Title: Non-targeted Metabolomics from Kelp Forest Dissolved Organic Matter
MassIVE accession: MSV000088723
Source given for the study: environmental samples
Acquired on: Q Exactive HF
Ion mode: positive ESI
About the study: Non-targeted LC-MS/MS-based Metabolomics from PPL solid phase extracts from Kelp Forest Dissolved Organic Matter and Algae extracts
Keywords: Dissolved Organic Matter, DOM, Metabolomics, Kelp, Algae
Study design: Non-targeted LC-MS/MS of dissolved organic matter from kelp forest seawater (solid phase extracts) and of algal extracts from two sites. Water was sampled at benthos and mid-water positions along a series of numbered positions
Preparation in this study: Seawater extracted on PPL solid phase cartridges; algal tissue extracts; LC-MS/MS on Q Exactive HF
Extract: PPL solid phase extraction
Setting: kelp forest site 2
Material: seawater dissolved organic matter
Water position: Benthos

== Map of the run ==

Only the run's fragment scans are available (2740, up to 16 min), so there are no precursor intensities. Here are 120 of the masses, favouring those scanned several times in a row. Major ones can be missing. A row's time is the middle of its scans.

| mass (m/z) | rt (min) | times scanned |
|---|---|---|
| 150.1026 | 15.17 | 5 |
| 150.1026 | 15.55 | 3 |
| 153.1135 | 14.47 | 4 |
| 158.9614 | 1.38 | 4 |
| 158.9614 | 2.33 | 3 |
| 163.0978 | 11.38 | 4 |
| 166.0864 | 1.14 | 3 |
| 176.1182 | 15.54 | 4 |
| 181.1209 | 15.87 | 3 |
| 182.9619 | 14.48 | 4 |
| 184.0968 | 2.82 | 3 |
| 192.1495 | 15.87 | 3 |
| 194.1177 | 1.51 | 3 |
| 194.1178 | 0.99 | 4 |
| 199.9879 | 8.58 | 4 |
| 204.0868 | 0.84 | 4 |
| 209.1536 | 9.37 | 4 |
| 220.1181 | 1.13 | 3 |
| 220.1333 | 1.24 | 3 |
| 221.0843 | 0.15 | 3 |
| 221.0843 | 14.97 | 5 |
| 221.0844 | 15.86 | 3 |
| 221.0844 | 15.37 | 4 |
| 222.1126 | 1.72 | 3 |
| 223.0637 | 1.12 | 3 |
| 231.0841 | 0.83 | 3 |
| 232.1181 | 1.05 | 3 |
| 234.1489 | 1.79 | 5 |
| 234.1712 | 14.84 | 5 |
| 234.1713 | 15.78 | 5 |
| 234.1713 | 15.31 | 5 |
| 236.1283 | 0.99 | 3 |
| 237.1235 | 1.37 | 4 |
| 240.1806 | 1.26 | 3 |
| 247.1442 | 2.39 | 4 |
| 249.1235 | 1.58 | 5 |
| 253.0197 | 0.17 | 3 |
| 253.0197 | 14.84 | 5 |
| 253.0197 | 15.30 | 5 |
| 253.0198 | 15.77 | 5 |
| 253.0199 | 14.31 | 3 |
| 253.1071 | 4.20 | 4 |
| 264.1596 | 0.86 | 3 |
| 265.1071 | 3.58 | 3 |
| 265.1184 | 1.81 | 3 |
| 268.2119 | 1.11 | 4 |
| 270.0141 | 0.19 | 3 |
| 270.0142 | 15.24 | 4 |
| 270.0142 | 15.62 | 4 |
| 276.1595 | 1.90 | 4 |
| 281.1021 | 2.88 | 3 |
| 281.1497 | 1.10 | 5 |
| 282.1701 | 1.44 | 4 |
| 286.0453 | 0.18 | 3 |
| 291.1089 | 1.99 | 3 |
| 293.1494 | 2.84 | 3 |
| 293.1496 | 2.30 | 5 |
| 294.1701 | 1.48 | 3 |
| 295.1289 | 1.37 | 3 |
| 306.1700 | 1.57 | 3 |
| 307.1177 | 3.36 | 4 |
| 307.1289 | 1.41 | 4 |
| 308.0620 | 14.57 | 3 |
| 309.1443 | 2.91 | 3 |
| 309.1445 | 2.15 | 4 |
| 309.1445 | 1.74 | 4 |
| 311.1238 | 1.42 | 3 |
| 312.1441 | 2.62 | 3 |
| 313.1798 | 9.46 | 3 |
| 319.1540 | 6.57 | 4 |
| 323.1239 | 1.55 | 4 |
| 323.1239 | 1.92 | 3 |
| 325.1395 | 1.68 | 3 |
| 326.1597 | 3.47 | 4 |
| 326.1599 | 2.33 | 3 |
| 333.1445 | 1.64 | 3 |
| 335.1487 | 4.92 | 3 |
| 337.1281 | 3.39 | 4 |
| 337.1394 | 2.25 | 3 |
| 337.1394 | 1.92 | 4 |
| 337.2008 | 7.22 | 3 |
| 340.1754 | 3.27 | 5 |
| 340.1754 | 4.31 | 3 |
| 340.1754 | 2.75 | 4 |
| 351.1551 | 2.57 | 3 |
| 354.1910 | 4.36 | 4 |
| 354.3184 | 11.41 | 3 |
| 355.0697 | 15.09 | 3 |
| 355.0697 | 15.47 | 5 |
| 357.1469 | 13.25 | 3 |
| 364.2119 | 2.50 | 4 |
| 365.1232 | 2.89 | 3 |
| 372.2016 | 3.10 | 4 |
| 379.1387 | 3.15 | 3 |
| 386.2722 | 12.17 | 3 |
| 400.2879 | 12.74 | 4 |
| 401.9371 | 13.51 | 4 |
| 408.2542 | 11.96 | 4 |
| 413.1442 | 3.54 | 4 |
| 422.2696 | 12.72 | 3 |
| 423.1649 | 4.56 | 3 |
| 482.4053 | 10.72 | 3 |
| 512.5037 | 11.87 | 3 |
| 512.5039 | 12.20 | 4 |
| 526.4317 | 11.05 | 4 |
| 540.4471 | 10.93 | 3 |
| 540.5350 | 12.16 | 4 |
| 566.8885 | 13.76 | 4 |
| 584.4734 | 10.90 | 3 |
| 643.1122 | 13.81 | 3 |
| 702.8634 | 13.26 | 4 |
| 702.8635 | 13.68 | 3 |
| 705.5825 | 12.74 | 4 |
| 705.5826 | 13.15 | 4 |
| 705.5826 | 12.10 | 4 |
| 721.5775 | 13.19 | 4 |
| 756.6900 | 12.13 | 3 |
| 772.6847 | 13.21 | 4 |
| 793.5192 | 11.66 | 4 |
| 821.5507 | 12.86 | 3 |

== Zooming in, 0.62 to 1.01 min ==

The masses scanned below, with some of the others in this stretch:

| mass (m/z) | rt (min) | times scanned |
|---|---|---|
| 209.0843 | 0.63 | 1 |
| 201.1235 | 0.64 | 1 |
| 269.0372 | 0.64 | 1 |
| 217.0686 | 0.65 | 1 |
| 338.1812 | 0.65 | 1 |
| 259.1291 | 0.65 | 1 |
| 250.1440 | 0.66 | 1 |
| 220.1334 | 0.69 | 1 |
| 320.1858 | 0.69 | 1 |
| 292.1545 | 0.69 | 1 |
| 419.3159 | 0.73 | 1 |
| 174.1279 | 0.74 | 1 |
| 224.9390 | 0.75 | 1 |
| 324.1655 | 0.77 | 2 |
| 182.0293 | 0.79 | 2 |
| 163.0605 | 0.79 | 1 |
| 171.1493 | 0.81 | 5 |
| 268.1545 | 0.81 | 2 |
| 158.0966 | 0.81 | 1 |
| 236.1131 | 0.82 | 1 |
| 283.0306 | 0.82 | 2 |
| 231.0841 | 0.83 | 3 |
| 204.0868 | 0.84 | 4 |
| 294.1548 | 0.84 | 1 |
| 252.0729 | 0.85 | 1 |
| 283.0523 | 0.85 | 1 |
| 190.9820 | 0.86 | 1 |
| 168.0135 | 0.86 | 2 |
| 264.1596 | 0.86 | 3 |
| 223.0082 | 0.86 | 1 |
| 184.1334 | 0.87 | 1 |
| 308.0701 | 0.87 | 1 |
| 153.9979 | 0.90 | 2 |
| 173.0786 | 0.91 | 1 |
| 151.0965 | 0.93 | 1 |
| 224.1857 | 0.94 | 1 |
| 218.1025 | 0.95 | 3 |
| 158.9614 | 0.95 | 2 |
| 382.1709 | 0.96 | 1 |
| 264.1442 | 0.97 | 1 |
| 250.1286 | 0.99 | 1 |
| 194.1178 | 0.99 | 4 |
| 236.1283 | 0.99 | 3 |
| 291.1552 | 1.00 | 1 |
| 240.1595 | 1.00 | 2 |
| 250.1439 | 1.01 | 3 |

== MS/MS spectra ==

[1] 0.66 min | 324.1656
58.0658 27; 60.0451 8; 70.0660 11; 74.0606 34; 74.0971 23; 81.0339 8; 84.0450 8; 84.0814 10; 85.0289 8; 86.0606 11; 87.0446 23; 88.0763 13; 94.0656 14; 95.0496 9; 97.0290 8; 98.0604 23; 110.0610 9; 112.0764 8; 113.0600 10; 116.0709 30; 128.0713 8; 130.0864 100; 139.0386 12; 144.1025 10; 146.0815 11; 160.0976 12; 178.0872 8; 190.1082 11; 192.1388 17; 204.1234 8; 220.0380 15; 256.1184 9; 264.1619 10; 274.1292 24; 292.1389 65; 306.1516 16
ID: The ion is C13H26NO8+. This scan alone may not settle the call.
Peaks: 292.1389 C12H22NO7+ loss of CH4O; 274.1292 C12H20NO6+; 256.1184 C12H18NO5+; 204.1234 C9H18NO4+ loss of C4H8O4; 192.1388 C12H18NO+; 190.1082 C8H16NO4+ loss of C5H10O4; 178.0872 C10H12NO2+; 160.0976 C7H14NO3+ loss of C6H12O5; 146.0815 C6H12NO3+ loss of C7H14O5; 144.1025 C7H14NO2+ loss of C6H12O6; 139.0386 C7H7O3+; 130.0864 C6H12NO2+ loss of C7H14O6; 128.0713 C6H10NO2+ loss of C7H16O6; 116.0709 C5H10NO2+; 113.0600 C6H9O2+; 112.0764 C6H10NO+; 110.0610 C6H8NO+; 98.0604 C5H8NO+; 97.0290 C5H5O2+; 95.0496 C6H7O+; 94.0656 C6H8N+; 88.0763 C4H10NO+; 87.0446 C4H7O2+; 86.0606 C4H8NO+; 85.0289 C4H5O2+; 84.0814 C5H10N+; 84.0450 C4H6NO+; 81.0339 C5H5O+; 74.0971 C4H12N+; 74.0606 C3H8NO+; 70.0660 C4H8N+; 60.0451 C2H6NO+; 58.0658 C3H8N+

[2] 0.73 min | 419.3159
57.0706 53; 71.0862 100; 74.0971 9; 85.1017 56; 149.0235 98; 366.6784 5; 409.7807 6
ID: Ion C26H43O4+, likely [M+H]+ of C26H42O4; structure open. Class: Benzene and substituted derivatives.
Peaks: 149.0235 C8H5O3+; 85.1017 C6H13+; 71.0862 C5H11+; 57.0706 C4H9+

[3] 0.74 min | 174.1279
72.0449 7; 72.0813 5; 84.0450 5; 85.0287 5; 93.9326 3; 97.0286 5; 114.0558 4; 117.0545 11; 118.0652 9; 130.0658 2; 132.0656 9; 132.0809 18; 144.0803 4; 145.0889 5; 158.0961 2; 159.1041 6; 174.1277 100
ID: The ion is C12H16N+.
Peaks: 174.1277 C12H16N+ (precursor); 159.1041 C11H13N+•; 158.0961 C11H12N+ loss of CH4; 145.0889 C10H11N+•; 144.0803 C10H10N+ loss of C2H6; 132.0809 C9H10N+ loss of C3H6; 130.0658 C9H8N+ loss of C3H8; 118.0652 C8H8N+ loss of C4H8; 72.0813 C4H10N+ loss of C8H6
Possible structures for C12H15N [M+H]+ (probability): 0.11 2,2,4-Trimethyl-1,2-dihydroquinoline, CC1=CC(C)(C)Nc2ccccc21; 0.04 3-(2-methylpropyl)-1H-indole, CC(C)Cc1c[nH]c2ccccc12; 0.03 3-butyl-1H-indole, CCCCc1c[nH]c2ccccc12; 0.82 something else

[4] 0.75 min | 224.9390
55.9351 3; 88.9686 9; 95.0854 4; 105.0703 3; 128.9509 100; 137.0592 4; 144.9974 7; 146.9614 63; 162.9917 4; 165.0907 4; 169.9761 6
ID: Likely inorganic or metal-containing ion.

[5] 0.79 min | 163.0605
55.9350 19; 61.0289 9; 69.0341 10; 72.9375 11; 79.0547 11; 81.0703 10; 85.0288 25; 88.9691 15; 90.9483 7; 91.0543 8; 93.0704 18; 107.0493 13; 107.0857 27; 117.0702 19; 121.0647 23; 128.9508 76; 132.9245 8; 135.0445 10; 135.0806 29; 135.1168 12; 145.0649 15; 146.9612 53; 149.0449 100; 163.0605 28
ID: The ion is C6H11O5+. This scan alone may not settle the call. Some main peaks are unassigned, so the spectrum may be mixed.

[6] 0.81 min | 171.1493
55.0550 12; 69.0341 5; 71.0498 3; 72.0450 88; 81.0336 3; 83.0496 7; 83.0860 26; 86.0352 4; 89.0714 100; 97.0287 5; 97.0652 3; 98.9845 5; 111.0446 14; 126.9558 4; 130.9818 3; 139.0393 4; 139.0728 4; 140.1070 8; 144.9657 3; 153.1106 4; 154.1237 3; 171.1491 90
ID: [M+H]+ of C9H18N2O; best candidate, uncertain: 3-Cyclohexyl-1,1-dimethylurea, CN(C)C(=O)NC1CCCCC1.
Peaks: 171.1491 C9H19N2O+ (precursor); 140.1070 C8H14NO+ loss of CH5N; 89.0714 C3H9N2O+ loss of C6H10; 83.0860 C6H11+ loss of C3H8N2O; 83.0496 C5H7O+ loss of C4H12N2; 72.0450 C3H6NO+ loss of C6H13N; 69.0341 C4H5O+ loss of C5H14N2; 55.0550 C4H7+ loss of C5H12N2O
Possible structures for C9H18N2O [M+H]+ (probability): 0.63 3-Cyclohexyl-1,1-dimethylurea, CN(C)C(=O)NC1CCCCC1; 0.37 something else

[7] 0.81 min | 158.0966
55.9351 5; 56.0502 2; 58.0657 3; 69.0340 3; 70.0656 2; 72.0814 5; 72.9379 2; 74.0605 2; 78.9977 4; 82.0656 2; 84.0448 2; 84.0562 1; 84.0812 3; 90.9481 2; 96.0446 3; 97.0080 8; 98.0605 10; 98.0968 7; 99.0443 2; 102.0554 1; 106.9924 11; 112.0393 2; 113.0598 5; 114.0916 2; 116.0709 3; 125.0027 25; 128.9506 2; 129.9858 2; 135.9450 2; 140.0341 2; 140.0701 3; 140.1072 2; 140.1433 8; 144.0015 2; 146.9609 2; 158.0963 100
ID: Low-mass fragments fit 58.0657 C3H8N+.

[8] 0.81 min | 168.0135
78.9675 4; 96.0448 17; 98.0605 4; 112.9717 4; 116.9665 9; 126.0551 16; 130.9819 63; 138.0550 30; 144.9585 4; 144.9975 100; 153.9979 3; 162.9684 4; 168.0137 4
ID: Likely inorganic or metal-containing ion. This scan alone may not settle the call.

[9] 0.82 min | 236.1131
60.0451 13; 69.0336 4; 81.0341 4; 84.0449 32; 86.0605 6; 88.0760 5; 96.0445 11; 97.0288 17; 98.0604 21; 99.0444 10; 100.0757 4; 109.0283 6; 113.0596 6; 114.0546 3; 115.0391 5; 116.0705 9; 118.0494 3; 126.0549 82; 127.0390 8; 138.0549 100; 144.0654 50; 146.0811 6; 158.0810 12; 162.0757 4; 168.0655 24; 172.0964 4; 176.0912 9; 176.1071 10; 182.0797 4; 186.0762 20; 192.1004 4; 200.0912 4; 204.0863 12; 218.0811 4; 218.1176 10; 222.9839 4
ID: Likely Methyl 2-acetamido-2-deoxy-glucopyranoside, COC1OC(CO)C(O)C(O)C1NC(C)=O or a close isomer (C9H17NO6, [M+H]+). Class: Organooxygen compounds.
Peaks: 204.0863 C8H14NO5+ loss of CH4O; 186.0762 C8H12NO4+; 172.0964 C8H14NO3+ loss of CH2O2 + H2O; 168.0655 C8H10NO3+; 162.0757 C6H12NO4+ loss of C3H6O2; 158.0810 C7H12NO3+ loss of C2H6O3; 146.0811 C6H12NO3+ loss of C3H6O3; 144.0654 C6H10NO3+ loss of C3H8O3; 138.0549 C7H8NO2+; 127.0390 C6H7O3+; 126.0549 C6H8NO2+; 116.0705 C5H10NO2+ loss of C4H8O4; 115.0391 C5H7O3+ loss of C4H11NO3; 113.0596 C6H9O2+ loss of C3H9NO4; 109.0283 C6H5O2+; 99.0444 C5H7O2+ loss of C4H11NO4; 98.0604 C5H8NO+ loss of C4H10O5; 97.0288 C5H5O2+; 96.0445 C5H6NO+; 88.0760 C4H10NO+ loss of C5H8O5; 86.0605 C4H8NO+ loss of C5H10O5; 84.0449 C4H6NO+ loss of C5H12O5; 69.0336 C4H5O+ loss of C5H13NO5; 60.0451 C2H6NO+ loss of C7H12O5

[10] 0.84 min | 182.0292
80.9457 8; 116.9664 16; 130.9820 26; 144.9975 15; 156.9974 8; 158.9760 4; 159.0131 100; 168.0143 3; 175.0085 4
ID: Likely inorganic or metal-containing ion. This scan alone may not settle the call.

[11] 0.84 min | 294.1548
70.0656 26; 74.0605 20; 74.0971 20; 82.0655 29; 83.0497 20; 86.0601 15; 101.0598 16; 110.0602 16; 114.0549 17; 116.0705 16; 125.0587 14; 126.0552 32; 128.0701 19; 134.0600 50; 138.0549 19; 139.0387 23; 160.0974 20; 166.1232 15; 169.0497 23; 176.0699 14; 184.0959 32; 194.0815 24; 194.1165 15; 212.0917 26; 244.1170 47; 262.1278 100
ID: Ion C12H24NO7+, likely [M+H]+ of C12H23NO7; structure open.
Peaks: 212.0917 C10H14NO4+; 194.0815 C10H12NO3+; 166.1232 C10H16NO+; 160.0974 C7H14NO3+ loss of C5H10O4; 139.0387 C7H7O3+; 138.0549 C7H8NO2+; 134.0600 C8H8NO+; 128.0701 C6H10NO2+ loss of C6H14O5; 126.0552 C6H8NO2+; 116.0705 C5H10NO2+ loss of C7H14O5; 114.0549 C5H8NO2+ loss of C7H16O5; 110.0602 C6H8NO+; 101.0598 C5H9O2+ loss of C7H15NO5; 86.0601 C4H8NO+; 83.0497 C5H7O+; 82.0655 C5H8N+; 74.0971 C4H12N+; 74.0605 C3H8NO+; 70.0656 C4H8N+
Possible structures for C12H23NO7 [M+H]+ (probability): 0.20 COC1OC(C)C(NC(=O)C(O)CCO)C(O)C1OC; 0.11 COC1OC(C)C(NC(=O)CC(O)CO)C(O)C1OC; 0.09 COC1OC(C)C(NC(=O)C(O)CCO)C(OC)C1O; 0.08 COC1OC(CO)C(O)C(O)C1CC1NCC(O)C1O; 0.52 something else

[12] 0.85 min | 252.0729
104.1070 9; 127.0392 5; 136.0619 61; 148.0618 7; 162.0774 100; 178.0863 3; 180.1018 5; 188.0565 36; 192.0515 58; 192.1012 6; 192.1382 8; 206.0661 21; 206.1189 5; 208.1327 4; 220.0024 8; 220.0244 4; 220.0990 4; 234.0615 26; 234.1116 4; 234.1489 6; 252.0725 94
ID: [M+H]+ of C9H9N5O4; best candidate, uncertain: 2-(9H-purin-6-ylamino)butanedioic acid, O=C(O)CC(Nc1ncnc2[nH]cnc12)C(=O)O. Class: Carboxylic acids and derivatives. This scan alone may not settle the call.
Peaks: 252.0725 C9H10N5O4+ (precursor); 192.0515 C7H6N5O2+ loss of C2H4O2; 188.0565 C8H6N5O+ loss of CH2O2 + H2O; 162.0774 C7H8N5+ loss of C2H2O4; 148.0618 C6H6N5+ loss of C3H4O4; 136.0619 C5H6N5+ loss of C4H4O4; 127.0392 C6H7O3+ loss of C3H3N5O
Possible structures for C9H9N5O4 [M+H]+ (probability): 0.64 2-(9H-purin-6-ylamino)butanedioic acid, O=C(O)CC(Nc1ncnc2[nH]cnc12)C(=O)O; 0.36 something else

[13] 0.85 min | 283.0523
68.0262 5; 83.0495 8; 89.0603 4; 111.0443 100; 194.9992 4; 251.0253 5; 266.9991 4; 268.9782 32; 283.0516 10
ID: Low-mass fragments fit 83.0495 C5H7O+.

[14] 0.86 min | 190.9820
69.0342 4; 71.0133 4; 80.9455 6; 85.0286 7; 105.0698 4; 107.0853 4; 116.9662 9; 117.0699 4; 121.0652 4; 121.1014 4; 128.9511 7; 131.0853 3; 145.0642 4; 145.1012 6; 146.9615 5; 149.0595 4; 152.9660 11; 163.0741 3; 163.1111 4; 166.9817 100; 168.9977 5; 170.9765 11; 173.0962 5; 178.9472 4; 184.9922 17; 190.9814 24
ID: Precursor loses HF to 170.9765.

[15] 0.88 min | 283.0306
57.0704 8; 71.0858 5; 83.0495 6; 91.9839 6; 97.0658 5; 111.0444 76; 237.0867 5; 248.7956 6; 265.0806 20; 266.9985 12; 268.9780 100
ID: Low-mass fragments fit 57.0704 C4H9+.

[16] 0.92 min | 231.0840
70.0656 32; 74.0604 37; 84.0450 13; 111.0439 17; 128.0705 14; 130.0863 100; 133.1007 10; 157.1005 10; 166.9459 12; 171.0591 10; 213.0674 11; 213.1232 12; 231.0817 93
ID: Low-mass fragments fit 128.0705 C6H10NO2+, 84.0450 C4H6NO+, 74.0604 C3H8NO+, 70.0656 C4H8N+. Commonly read as 70.0656 (proline immonium), though other structures fit.

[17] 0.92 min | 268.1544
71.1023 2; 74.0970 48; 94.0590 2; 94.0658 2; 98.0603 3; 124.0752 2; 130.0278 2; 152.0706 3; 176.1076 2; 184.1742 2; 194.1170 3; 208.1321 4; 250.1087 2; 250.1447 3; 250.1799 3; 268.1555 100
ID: The ion is C14H22NO4+. This scan alone may not settle the call.
Peaks: 268.1555 C14H22NO4+ (precursor); 250.1447 C14H20NO3+ loss of H2O; 176.1076 C11H14NO+ loss of C3H8O3; 152.0706 C8H10NO2+ loss of C6H12O2; 124.0752 C7H10NO+ loss of C7H12O3; 98.0603 C5H8NO+ loss of C9H14O3; 94.0658 C6H8N+ loss of C8H14O4; 74.0970 C4H12N+ loss of C10H10O4

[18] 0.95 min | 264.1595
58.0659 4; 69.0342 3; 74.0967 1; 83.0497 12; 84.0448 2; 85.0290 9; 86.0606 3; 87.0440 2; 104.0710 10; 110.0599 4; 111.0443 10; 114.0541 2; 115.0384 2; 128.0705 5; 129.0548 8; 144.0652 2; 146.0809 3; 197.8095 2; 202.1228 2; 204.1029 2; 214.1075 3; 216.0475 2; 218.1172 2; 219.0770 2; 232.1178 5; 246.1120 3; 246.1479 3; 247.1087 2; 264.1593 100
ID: The ion is C15H22NO3+.
Peaks: 264.1593 C15H22NO3+ (precursor); 218.1172 C13H16NO2+ loss of C2H6O; 204.1029 C12H14NO2+ loss of C3H8O; 202.1228 C13H16NO+ loss of C2H6O2; 146.0809 C6H12NO3+ loss of C9H10; 144.0652 C6H10NO3+ loss of C9H12; 129.0548 C6H9O3+ loss of C9H13N; 128.0705 C6H10NO2+ loss of C9H12O; 115.0384 C5H7O3+ loss of C10H15N; 111.0443 C6H7O2+ loss of C9H15NO; 110.0599 C6H8NO+ loss of C9H14O2; 104.0710 C4H10NO2+ loss of C11H12O; 87.0440 C4H7O2+ loss of C11H15NO; 86.0606 C4H8NO+ loss of C11H14O2; 85.0290 C4H5O2+ loss of C11H17NO; 84.0448 C4H6NO+ loss of C11H16O2; 83.0497 C5H7O+ loss of C10H15NO2; 74.0967 C4H12N+ loss of C11H10O3; 69.0342 C4H5O+ loss of C11H17NO2; 58.0659 C3H8N+

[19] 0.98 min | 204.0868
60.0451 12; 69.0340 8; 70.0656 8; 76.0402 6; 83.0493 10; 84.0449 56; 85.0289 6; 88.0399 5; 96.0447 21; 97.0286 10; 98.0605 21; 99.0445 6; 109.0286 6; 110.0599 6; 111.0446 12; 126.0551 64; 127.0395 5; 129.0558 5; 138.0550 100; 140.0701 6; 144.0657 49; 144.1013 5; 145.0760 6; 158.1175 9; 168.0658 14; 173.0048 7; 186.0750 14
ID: The ion is C8H14NO5+. Class: Organooxygen compounds.
Peaks: 168.0658 C8H10NO3+ loss of 2 H2O; 144.0657 C6H10NO3+ loss of C2H4O2; 140.0701 C7H10NO2+ loss of CH2O2 + H2O; 138.0550 C7H8NO2+; 129.0558 C6H9O3+ loss of C2H5NO2; 127.0395 C6H7O3+ loss of C2H7NO2; 126.0551 C6H8NO2+ loss of C2H6O3; 111.0446 C6H7O2+ loss of C2H7NO3; 110.0599 C6H8NO+ loss of C2H6O4; 109.0286 C6H5O2+; 99.0445 C5H7O2+ loss of C3H7NO3; 98.0605 C5H8NO+ loss of C3H6O4; 97.0286 C5H5O2+ loss of C3H9NO3; 96.0447 C5H6NO+ loss of C3H8O4; 88.0399 C3H6NO2+ loss of C5H8O3; 85.0289 C4H5O2+ loss of C4H9NO3; 84.0449 C4H6NO+ loss of C4H8O4; 83.0493 C5H7O+ loss of C3H7NO4; 76.0402 C2H6NO2+ loss of C6H8O3; 70.0656 C4H8N+ loss of C4H6O5; 69.0340 C4H5O+ loss of C4H9NO4; 60.0451 C2H6NO+ loss of C6H8O4

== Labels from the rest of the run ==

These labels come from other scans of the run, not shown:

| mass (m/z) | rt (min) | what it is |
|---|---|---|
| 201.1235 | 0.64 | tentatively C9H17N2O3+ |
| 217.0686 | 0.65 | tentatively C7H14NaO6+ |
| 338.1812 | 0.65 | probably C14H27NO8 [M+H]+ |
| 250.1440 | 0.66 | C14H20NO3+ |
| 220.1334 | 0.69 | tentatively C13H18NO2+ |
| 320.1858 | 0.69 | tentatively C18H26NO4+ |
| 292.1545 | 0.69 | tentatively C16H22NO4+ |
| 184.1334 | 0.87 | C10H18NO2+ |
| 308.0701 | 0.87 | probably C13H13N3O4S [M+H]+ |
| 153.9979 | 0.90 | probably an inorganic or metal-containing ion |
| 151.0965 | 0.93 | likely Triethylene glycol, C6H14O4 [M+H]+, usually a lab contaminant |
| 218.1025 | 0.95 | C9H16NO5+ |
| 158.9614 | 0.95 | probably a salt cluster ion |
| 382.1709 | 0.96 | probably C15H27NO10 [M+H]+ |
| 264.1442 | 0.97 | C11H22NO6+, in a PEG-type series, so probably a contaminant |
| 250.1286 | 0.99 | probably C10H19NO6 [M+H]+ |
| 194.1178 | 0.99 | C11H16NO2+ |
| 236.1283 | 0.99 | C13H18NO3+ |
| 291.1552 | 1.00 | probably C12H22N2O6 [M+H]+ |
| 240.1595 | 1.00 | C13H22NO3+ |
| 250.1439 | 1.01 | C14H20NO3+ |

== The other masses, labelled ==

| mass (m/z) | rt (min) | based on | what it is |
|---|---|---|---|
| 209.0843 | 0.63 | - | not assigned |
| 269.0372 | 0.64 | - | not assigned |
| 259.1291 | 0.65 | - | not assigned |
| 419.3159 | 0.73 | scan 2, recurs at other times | probably C26H42O4 [M+H]+ (perhaps background, or a peak's tail) |
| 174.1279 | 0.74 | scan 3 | C12H16N+ |
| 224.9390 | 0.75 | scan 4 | probably an inorganic or metal-containing ion |
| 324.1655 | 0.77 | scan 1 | probably C13H26NO8+ |
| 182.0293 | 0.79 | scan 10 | probably an inorganic or metal-containing ion |
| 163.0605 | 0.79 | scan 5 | probably C6H11O5+ (the spectrum may be mixed) |
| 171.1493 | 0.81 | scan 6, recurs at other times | tentatively 3-Cyclohexyl-1,1-dimethylurea, C9H18N2O [M+H]+ (perhaps background, or a peak's tail) |
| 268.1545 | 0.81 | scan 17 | probably C14H22NO4+ |
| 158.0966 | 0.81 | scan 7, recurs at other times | not assigned (perhaps background, or a peak's tail) |
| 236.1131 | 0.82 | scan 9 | likely Methyl 2-acetamido-2-deoxy-glucopyranoside or an isomer, C9H17NO6 [M+H]+ |
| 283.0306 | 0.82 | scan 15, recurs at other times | not assigned (perhaps background, or a peak's tail) |
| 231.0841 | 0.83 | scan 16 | not assigned |
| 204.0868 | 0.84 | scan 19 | C8H14NO5+ |
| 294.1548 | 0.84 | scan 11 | probably C12H23NO7 [M+H]+ |
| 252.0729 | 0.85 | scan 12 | tentatively 2-(9H-purin-6-ylamino)butanedioic acid, C9H9N5O4 [M+H]+ |
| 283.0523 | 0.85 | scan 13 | not assigned |
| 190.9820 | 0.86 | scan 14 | not assigned |
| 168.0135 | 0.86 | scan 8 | probably an inorganic or metal-containing ion |
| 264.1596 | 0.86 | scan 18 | C15H22NO3+ |
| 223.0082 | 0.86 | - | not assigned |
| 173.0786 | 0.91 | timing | probably [M+Na]+ of the molecule that gives 151.0965 (likely Triethylene glycol), usually a lab contaminant |
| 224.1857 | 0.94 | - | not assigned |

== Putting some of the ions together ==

- At 0.93 min, 2 masses probably come from one molecule, likely Triethylene glycol (C6H14O4), usually a lab contaminant: 151.0965 [M+H]+ and 173.0786 [M+Na]+.